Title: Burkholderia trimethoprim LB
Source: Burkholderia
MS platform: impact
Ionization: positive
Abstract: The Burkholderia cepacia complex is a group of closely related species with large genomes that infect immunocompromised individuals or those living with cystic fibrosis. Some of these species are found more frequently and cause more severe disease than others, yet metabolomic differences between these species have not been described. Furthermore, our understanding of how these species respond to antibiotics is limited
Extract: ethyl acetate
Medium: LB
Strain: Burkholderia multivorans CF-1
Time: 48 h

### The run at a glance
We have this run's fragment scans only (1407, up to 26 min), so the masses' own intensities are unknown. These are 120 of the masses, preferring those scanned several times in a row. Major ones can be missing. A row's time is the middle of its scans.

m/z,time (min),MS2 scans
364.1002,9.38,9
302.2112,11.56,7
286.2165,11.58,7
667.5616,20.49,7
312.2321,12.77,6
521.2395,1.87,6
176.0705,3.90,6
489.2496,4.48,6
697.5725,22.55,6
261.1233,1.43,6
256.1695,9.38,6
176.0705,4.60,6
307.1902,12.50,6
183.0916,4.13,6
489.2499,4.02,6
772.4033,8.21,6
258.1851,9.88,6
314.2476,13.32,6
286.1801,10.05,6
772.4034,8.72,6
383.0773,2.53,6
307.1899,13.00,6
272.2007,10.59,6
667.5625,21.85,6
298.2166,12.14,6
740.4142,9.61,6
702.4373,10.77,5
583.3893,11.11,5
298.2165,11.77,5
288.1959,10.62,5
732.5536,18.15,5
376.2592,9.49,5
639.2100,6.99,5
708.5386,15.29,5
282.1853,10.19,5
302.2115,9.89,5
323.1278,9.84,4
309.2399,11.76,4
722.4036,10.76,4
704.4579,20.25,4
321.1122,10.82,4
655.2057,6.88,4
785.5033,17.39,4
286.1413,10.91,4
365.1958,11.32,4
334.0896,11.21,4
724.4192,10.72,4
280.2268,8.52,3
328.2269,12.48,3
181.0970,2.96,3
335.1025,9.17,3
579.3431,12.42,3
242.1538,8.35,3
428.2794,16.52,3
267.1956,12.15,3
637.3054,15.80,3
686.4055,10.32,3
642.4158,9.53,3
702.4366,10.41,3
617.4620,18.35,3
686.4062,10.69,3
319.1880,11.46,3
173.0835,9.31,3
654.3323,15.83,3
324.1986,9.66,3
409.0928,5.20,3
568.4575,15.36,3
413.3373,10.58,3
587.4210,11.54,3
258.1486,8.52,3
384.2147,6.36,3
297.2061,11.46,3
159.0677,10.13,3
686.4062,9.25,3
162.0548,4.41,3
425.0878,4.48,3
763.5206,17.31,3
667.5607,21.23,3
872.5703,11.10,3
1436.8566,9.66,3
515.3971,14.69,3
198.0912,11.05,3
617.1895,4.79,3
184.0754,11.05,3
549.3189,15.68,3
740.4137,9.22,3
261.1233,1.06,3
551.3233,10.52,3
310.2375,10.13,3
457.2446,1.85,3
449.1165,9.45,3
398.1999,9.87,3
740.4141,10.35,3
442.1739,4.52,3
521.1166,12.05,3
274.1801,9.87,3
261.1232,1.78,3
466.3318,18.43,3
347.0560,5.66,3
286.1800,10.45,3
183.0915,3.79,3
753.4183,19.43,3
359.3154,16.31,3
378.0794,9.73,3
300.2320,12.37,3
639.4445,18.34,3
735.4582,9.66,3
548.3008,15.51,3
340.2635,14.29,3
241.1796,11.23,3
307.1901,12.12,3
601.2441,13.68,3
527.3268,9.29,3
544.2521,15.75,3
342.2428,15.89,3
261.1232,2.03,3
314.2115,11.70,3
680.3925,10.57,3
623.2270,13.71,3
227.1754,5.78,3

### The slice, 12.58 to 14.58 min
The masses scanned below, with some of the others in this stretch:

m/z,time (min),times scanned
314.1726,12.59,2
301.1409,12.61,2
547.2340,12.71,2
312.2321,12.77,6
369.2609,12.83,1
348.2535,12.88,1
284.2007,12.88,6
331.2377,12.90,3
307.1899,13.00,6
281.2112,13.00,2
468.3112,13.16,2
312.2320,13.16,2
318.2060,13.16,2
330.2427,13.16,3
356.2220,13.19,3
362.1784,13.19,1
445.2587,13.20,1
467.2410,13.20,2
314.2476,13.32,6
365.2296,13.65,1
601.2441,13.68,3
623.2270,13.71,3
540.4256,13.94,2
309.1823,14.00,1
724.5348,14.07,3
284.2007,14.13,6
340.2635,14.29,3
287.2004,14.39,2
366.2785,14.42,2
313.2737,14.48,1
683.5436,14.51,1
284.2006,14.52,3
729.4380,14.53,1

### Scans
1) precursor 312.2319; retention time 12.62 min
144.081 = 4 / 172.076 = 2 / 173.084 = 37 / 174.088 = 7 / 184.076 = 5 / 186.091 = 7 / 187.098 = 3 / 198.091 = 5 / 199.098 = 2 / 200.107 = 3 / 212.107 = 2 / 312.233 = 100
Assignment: Tentatively CCCCCCCCC=CCc1[nH]c2ccccc2c(=O)c1C or a related isomer (C21H29NO, [M+H]+). Confidence 0.56.
Peak assignments:
  312.233 = C21H30NO+ (precursor)
  212.107 = C14H14NO+ (loss of C7H16)
  200.107 = C13H14NO+ (loss of C8H16)
  198.091 = C13H12NO+ (loss of C8H18)
  186.091 = C12H12NO+ (loss of C9H18)
  184.076 = C12H10NO+ (loss of C9H20)
  173.084 = C11H11NO+•
  172.076 = C11H10NO+ (loss of C10H20)
  144.081 = C10H10N+ (loss of C11H20O)

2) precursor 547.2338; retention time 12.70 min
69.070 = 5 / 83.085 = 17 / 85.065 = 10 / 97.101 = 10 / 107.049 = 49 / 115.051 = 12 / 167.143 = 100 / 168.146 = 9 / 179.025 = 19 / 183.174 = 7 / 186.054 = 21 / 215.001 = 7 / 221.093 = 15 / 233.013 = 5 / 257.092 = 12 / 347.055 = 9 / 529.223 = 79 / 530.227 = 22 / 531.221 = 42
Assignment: Level 4: C23H28F2N10O4 | [M+H]+.
Peak assignments:
  529.223 = C23H27F2N10O3+ (loss of H2O)
  347.055 = C11H5F2N10O2+
  183.174 = C12H23O+
  167.143 = C11H19O+
  115.051 = C4H7N2O2+
  107.049 = C7H7O+
  97.101 = C7H13+
  85.065 = C5H9O+
  83.085 = C6H11+
  69.070 = C5H9+

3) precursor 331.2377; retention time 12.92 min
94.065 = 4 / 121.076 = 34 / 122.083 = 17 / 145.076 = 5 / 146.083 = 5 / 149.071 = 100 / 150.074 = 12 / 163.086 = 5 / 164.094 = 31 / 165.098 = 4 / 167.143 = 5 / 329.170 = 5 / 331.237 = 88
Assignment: Best ion formula, uncertain: C20H31N2O2+. Confidence 0.82.
Peak assignments:
  331.237 = C20H31N2O2+ (precursor)
  167.143 = C11H19O+ (loss of C9H12N2O)
  164.094 = C9H12N2O+•
  163.086 = C9H11N2O+ (loss of C11H20O)
  149.071 = C8H9N2O+ (loss of C12H22O)
  145.076 = C9H9N2+ (loss of C11H22O2)
  122.083 = C7H10N2+•
  121.076 = C7H9N2+
  94.065 = C6H8N+

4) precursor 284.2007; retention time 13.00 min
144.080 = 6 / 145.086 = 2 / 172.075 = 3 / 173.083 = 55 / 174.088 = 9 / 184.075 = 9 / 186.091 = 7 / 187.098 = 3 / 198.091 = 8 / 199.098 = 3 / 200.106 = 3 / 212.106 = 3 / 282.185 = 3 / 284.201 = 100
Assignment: Tentatively 3-methyl-2-[(E)-non-2-enyl]-1H-quinolin-4-one, CCCCCCC=CCc1[nH]c2ccccc2c(=O)c1C (C19H25NO, [M+H]+). Confidence 0.62. Class: Quinolines and derivatives.
Peak assignments:
  284.201 = C19H26NO+ (precursor)
  212.106 = C14H14NO+ (loss of C5H12)
  200.106 = C13H14NO+ (loss of C6H12)
  198.091 = C13H12NO+ (loss of C6H14)
  186.091 = C12H12NO+ (loss of C7H14)
  184.075 = C12H10NO+ (loss of C7H16)
  173.083 = C11H11NO+•
  172.075 = C11H10NO+ (loss of C8H16)
  144.080 = C10H10N+ (loss of C9H16O)
Chance of each structure for C19H25NO [M+H]+:
  62% 3-methyl-2-[(E)-non-2-enyl]-1H-quinolin-4-one, CCCCCCC=CCc1[nH]c2ccccc2c(=O)c1C
  6% 2-methyl-3-[(Z)-non-2-enyl]-1H-quinolin-4-one, CCCCCCC=CCc1c(C)[nH]c2ccccc2c1=O
  32% something else

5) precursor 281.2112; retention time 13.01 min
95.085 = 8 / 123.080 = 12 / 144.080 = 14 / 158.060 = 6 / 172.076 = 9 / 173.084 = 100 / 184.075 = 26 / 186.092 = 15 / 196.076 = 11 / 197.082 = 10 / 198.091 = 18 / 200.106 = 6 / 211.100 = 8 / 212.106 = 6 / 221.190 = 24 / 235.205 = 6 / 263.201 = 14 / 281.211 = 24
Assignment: Precursor loses H2O to 263.201, C2H4O2 to 221.190. Small ions: 123.080 C8H11O+, 95.085 C7H11+. No confident formula. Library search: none.

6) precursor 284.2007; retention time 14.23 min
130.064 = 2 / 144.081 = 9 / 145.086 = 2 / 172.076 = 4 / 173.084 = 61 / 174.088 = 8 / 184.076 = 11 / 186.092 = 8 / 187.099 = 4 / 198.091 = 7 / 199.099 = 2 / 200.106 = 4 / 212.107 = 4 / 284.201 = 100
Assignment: Tentatively 3-methyl-2-[(E)-non-2-enyl]-1H-quinolin-4-one, CCCCCCC=CCc1[nH]c2ccccc2c(=O)c1C (C19H25NO, [M+H]+). Confidence 0.62. Class: Quinolines and derivatives.
Peak assignments:
  284.201 = C19H26NO+ (precursor)
  212.107 = C14H14NO+ (loss of C5H12)
  200.106 = C13H14NO+ (loss of C6H12)
  198.091 = C13H12NO+ (loss of C6H14)
  186.092 = C12H12NO+ (loss of C7H14)
  184.076 = C12H10NO+ (loss of C7H16)
  173.084 = C11H11NO+•
  172.076 = C11H10NO+ (loss of C8H16)
  144.081 = C10H10N+ (loss of C9H16O)
Chance of each structure for C19H25NO [M+H]+:
  62% 3-methyl-2-[(E)-non-2-enyl]-1H-quinolin-4-one, CCCCCCC=CCc1[nH]c2ccccc2c(=O)c1C
  6% 2-methyl-3-[(Z)-non-2-enyl]-1H-quinolin-4-one, CCCCCCC=CCc1c(C)[nH]c2ccccc2c1=O
  32% something else

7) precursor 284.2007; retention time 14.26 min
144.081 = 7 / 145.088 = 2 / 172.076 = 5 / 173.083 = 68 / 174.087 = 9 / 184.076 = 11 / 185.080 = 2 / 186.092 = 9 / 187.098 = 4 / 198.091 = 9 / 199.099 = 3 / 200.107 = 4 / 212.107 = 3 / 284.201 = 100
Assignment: Tentatively 3-methyl-2-[(E)-non-2-enyl]-1H-quinolin-4-one, CCCCCCC=CCc1[nH]c2ccccc2c(=O)c1C (C19H25NO, [M+H]+). Confidence 0.62. Class: Quinolines and derivatives.
Peak assignments:
  284.201 = C19H26NO+ (precursor)
  212.107 = C14H14NO+ (loss of C5H12)
  200.107 = C13H14NO+ (loss of C6H12)
  198.091 = C13H12NO+ (loss of C6H14)
  186.092 = C12H12NO+ (loss of C7H14)
  184.076 = C12H10NO+ (loss of C7H16)
  173.083 = C11H11NO+•
  172.076 = C11H10NO+ (loss of C8H16)
  144.081 = C10H10N+ (loss of C9H16O)
Chance of each structure for C19H25NO [M+H]+:
  62% 3-methyl-2-[(E)-non-2-enyl]-1H-quinolin-4-one, CCCCCCC=CCc1[nH]c2ccccc2c(=O)c1C
  6% 2-methyl-3-[(Z)-non-2-enyl]-1H-quinolin-4-one, CCCCCCC=CCc1c(C)[nH]c2ccccc2c1=O
  32% something else

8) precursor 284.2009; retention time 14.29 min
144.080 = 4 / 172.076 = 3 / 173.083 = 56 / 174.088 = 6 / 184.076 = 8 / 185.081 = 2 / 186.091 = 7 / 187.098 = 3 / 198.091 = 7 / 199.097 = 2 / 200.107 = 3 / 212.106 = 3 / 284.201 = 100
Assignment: Tentatively 3-methyl-2-[(E)-non-2-enyl]-1H-quinolin-4-one, CCCCCCC=CCc1[nH]c2ccccc2c(=O)c1C (C19H25NO, [M+H]+). Confidence 0.62.
Peak assignments:
  284.201 = C19H26NO+ (precursor)
  200.107 = C13H14NO+ (loss of C6H12)
  198.091 = C13H12NO+ (loss of C6H14)
  186.091 = C12H12NO+ (loss of C7H14)
  184.076 = C12H10NO+ (loss of C7H16)
  173.083 = C11H11NO+•
  172.076 = C11H10NO+ (loss of C8H16)
  144.080 = C10H10N+ (loss of C9H16O)
Chance of each structure for C19H25NO [M+H]+:
  62% 3-methyl-2-[(E)-non-2-enyl]-1H-quinolin-4-one, CCCCCCC=CCc1[nH]c2ccccc2c(=O)c1C
  6% 2-methyl-3-[(Z)-non-2-enyl]-1H-quinolin-4-one, CCCCCCC=CCc1c(C)[nH]c2ccccc2c1=O
  32% something else

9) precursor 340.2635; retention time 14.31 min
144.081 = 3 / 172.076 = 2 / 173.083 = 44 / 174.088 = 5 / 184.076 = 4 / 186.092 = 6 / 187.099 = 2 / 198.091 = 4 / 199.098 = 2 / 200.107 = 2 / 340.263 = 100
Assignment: Likely formula C23H33NO ([M+H]+, ion C23H34NO+). Confidence 0.94. Class: Quinolines and derivatives.
Peak assignments:
  340.263 = C23H34NO+ (precursor)
  200.107 = C13H14NO+ (loss of C10H20)
  198.091 = C13H12NO+ (loss of C10H22)
  186.092 = C12H12NO+ (loss of C11H22)
  184.076 = C12H10NO+ (loss of C11H24)
  173.083 = C11H11NO+•
  144.081 = C10H10N+ (loss of C13H24O)

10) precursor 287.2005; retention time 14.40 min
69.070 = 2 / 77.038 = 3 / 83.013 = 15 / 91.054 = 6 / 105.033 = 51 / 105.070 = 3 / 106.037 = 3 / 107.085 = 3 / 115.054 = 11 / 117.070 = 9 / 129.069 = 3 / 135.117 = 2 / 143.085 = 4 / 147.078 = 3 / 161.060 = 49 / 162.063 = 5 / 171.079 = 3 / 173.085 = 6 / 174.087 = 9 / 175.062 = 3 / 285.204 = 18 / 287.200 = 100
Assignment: Likely formula C19H26O2 ([M+H]+, ion C19H27O2+). Confidence 0.83.
Peak assignments:
  287.200 = C19H27O2+ (precursor)
  161.060 = C10H9O2+ (loss of C9H18)
  143.085 = C11H11+ (loss of C8H16O2)
  117.070 = C9H9+ (loss of C10H18O2)
  115.054 = C9H7+ (loss of C10H20O2)
  107.085 = C8H11+ (loss of C11H16O2)
  105.070 = C8H9+ (loss of C11H18O2)
  105.033 = C7H5O+ (loss of C12H22O)
  91.054 = C7H7+ (loss of C12H20O2)
  83.013 = C4H3O2+
  77.038 = C6H5+
  69.070 = C5H9+

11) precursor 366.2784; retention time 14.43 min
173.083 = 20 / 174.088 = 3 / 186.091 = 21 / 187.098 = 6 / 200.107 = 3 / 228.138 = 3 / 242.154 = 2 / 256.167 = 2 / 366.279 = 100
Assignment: Likely formula C25H35NO ([M+H]+, ion C25H36NO+). Confidence 0.99.
Peak assignments:
  366.279 = C25H36NO+ (precursor)
  242.154 = C16H20NO+ (loss of C9H16)
  228.138 = C15H18NO+ (loss of C10H18)
  200.107 = C13H14NO+ (loss of C12H22)
  186.091 = C12H12NO+ (loss of C13H24)
  173.083 = C11H11NO+•
Chance of each structure for C25H35NO [M+H]+:
  49% 1-methyl-2-[(6Z,9Z)-pentadeca-6,9-dienyl]quinolin-4-one, CCCCCC=CCC=CCCCCCc1cc(=O)c2ccccc2n1C
  51% something else

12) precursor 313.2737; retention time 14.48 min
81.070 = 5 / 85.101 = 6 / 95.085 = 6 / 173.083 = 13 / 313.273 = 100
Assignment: The ion is C19H37O3+. Confidence 0.92.
Peak assignments:
  313.273 = C19H37O3+ (precursor)
  95.085 = C7H11+
  85.101 = C6H13+
  81.070 = C6H9+

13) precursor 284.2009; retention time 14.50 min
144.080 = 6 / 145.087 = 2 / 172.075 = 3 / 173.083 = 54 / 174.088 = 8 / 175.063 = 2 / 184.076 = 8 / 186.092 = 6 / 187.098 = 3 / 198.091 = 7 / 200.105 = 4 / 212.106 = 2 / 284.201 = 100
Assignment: Tentatively 3-methyl-2-[(E)-non-2-enyl]-1H-quinolin-4-one, CCCCCCC=CCc1[nH]c2ccccc2c(=O)c1C (C19H25NO, [M+H]+). Confidence 0.62.
Peak assignments:
  284.201 = C19H26NO+ (precursor)
  212.106 = C14H14NO+ (loss of C5H12)
  198.091 = C13H12NO+ (loss of C6H14)
  186.092 = C12H12NO+ (loss of C7H14)
  184.076 = C12H10NO+ (loss of C7H16)
  173.083 = C11H11NO+•
  172.075 = C11H10NO+ (loss of C8H16)
  144.080 = C10H10N+ (loss of C9H16O)
Chance of each structure for C19H25NO [M+H]+:
  62% 3-methyl-2-[(E)-non-2-enyl]-1H-quinolin-4-one, CCCCCCC=CCc1[nH]c2ccccc2c(=O)c1C
  6% 2-methyl-3-[(Z)-non-2-enyl]-1H-quinolin-4-one, CCCCCCC=CCc1c(C)[nH]c2ccccc2c1=O
  32% something else

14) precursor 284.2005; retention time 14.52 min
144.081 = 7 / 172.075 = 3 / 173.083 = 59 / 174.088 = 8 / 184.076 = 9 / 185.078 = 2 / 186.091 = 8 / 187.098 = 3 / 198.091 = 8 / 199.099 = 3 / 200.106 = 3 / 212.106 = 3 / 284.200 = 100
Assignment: Tentatively 3-methyl-2-[(E)-non-2-enyl]-1H-quinolin-4-one, CCCCCCC=CCc1[nH]c2ccccc2c(=O)c1C (C19H25NO, [M+H]+). Confidence 0.62.
Peak assignments:
  284.200 = C19H26NO+ (precursor)
  198.091 = C13H12NO+ (loss of C6H14)
  186.091 = C12H12NO+ (loss of C7H14)
  184.076 = C12H10NO+ (loss of C7H16)
  173.083 = C11H11NO+•
  172.075 = C11H10NO+ (loss of C8H16)
  144.081 = C10H10N+ (loss of C9H16O)
Chance of each structure for C19H25NO [M+H]+:
  62% 3-methyl-2-[(E)-non-2-enyl]-1H-quinolin-4-one, CCCCCCC=CCc1[nH]c2ccccc2c(=O)c1C
  6% 2-methyl-3-[(Z)-non-2-enyl]-1H-quinolin-4-one, CCCCCCC=CCc1c(C)[nH]c2ccccc2c1=O
  32% something else

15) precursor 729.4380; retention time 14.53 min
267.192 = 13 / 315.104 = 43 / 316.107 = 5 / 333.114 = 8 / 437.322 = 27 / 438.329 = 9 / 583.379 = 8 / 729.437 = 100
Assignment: Likely formula C36H66O13 ([M+Na]+, ion C36H66NaO13+).

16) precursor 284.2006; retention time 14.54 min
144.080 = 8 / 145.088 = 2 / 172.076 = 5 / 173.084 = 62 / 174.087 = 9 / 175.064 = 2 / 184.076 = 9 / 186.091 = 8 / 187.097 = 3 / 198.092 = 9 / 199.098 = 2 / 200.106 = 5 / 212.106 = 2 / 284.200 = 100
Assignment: Tentatively 3-methyl-2-[(E)-non-2-enyl]-1H-quinolin-4-one, CCCCCCC=CCc1[nH]c2ccccc2c(=O)c1C (C19H25NO, [M+H]+). Confidence 0.62. Class: Quinolines and derivatives.
Peak assignments:
  284.200 = C19H26NO+ (precursor)
  200.106 = C13H14NO+ (loss of C6H12)
  198.092 = C13H12NO+ (loss of C6H14)
  186.091 = C12H12NO+ (loss of C7H14)
  184.076 = C12H10NO+ (loss of C7H16)
  173.084 = C11H11NO+•
  172.076 = C11H10NO+ (loss of C8H16)
  144.080 = C10H10N+ (loss of C9H16O)
Chance of each structure for C19H25NO [M+H]+:
  62% 3-methyl-2-[(E)-non-2-enyl]-1H-quinolin-4-one, CCCCCCC=CCc1[nH]c2ccccc2c(=O)c1C
  6% 2-methyl-3-[(Z)-non-2-enyl]-1H-quinolin-4-one, CCCCCCC=CCc1c(C)[nH]c2ccccc2c1=O
  32% something else

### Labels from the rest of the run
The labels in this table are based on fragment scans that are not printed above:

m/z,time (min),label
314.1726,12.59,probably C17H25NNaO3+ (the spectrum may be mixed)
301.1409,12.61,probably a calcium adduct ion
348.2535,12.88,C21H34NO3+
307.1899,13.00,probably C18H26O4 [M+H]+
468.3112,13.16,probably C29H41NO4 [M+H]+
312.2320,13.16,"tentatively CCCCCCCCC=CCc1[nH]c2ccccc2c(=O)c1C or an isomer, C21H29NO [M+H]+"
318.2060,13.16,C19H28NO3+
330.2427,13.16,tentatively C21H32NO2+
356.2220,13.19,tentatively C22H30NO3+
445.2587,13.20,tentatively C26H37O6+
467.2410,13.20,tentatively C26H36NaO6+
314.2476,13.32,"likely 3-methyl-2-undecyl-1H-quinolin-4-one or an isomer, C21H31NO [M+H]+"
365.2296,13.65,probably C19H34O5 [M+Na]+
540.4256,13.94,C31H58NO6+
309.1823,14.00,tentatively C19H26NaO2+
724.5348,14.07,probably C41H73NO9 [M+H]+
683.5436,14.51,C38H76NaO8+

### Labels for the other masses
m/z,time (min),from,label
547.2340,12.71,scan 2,probably C23H28F2N10O4 [M+H]+
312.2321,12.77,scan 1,"tentatively CCCCCCCCC=CCc1[nH]c2ccccc2c(=O)c1C or an isomer, C21H29NO [M+H]+"
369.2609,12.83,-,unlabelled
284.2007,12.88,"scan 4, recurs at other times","tentatively 3-methyl-2-[(E)-non-2-enyl]-1H-quinolin-4-one, C19H25NO [M+H]+ (perhaps background, or a peak's tail)"
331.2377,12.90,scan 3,tentatively C20H31N2O2+
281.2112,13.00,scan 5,unlabelled
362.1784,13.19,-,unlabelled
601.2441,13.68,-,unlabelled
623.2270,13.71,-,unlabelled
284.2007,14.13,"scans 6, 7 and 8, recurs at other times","tentatively 3-methyl-2-[(E)-non-2-enyl]-1H-quinolin-4-one, C19H25NO [M+H]+ (perhaps background, or a peak's tail)"
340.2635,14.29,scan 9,probably C23H33NO [M+H]+
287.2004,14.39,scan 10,probably C19H26O2 [M+H]+
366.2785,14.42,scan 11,probably C25H35NO [M+H]+
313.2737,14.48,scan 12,C19H37O3+
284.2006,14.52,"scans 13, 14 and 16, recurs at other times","tentatively 3-methyl-2-[(E)-non-2-enyl]-1H-quinolin-4-one, C19H25NO [M+H]+ (perhaps background, or a peak's tail)"
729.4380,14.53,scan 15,probably C36H66O13 [M+Na]+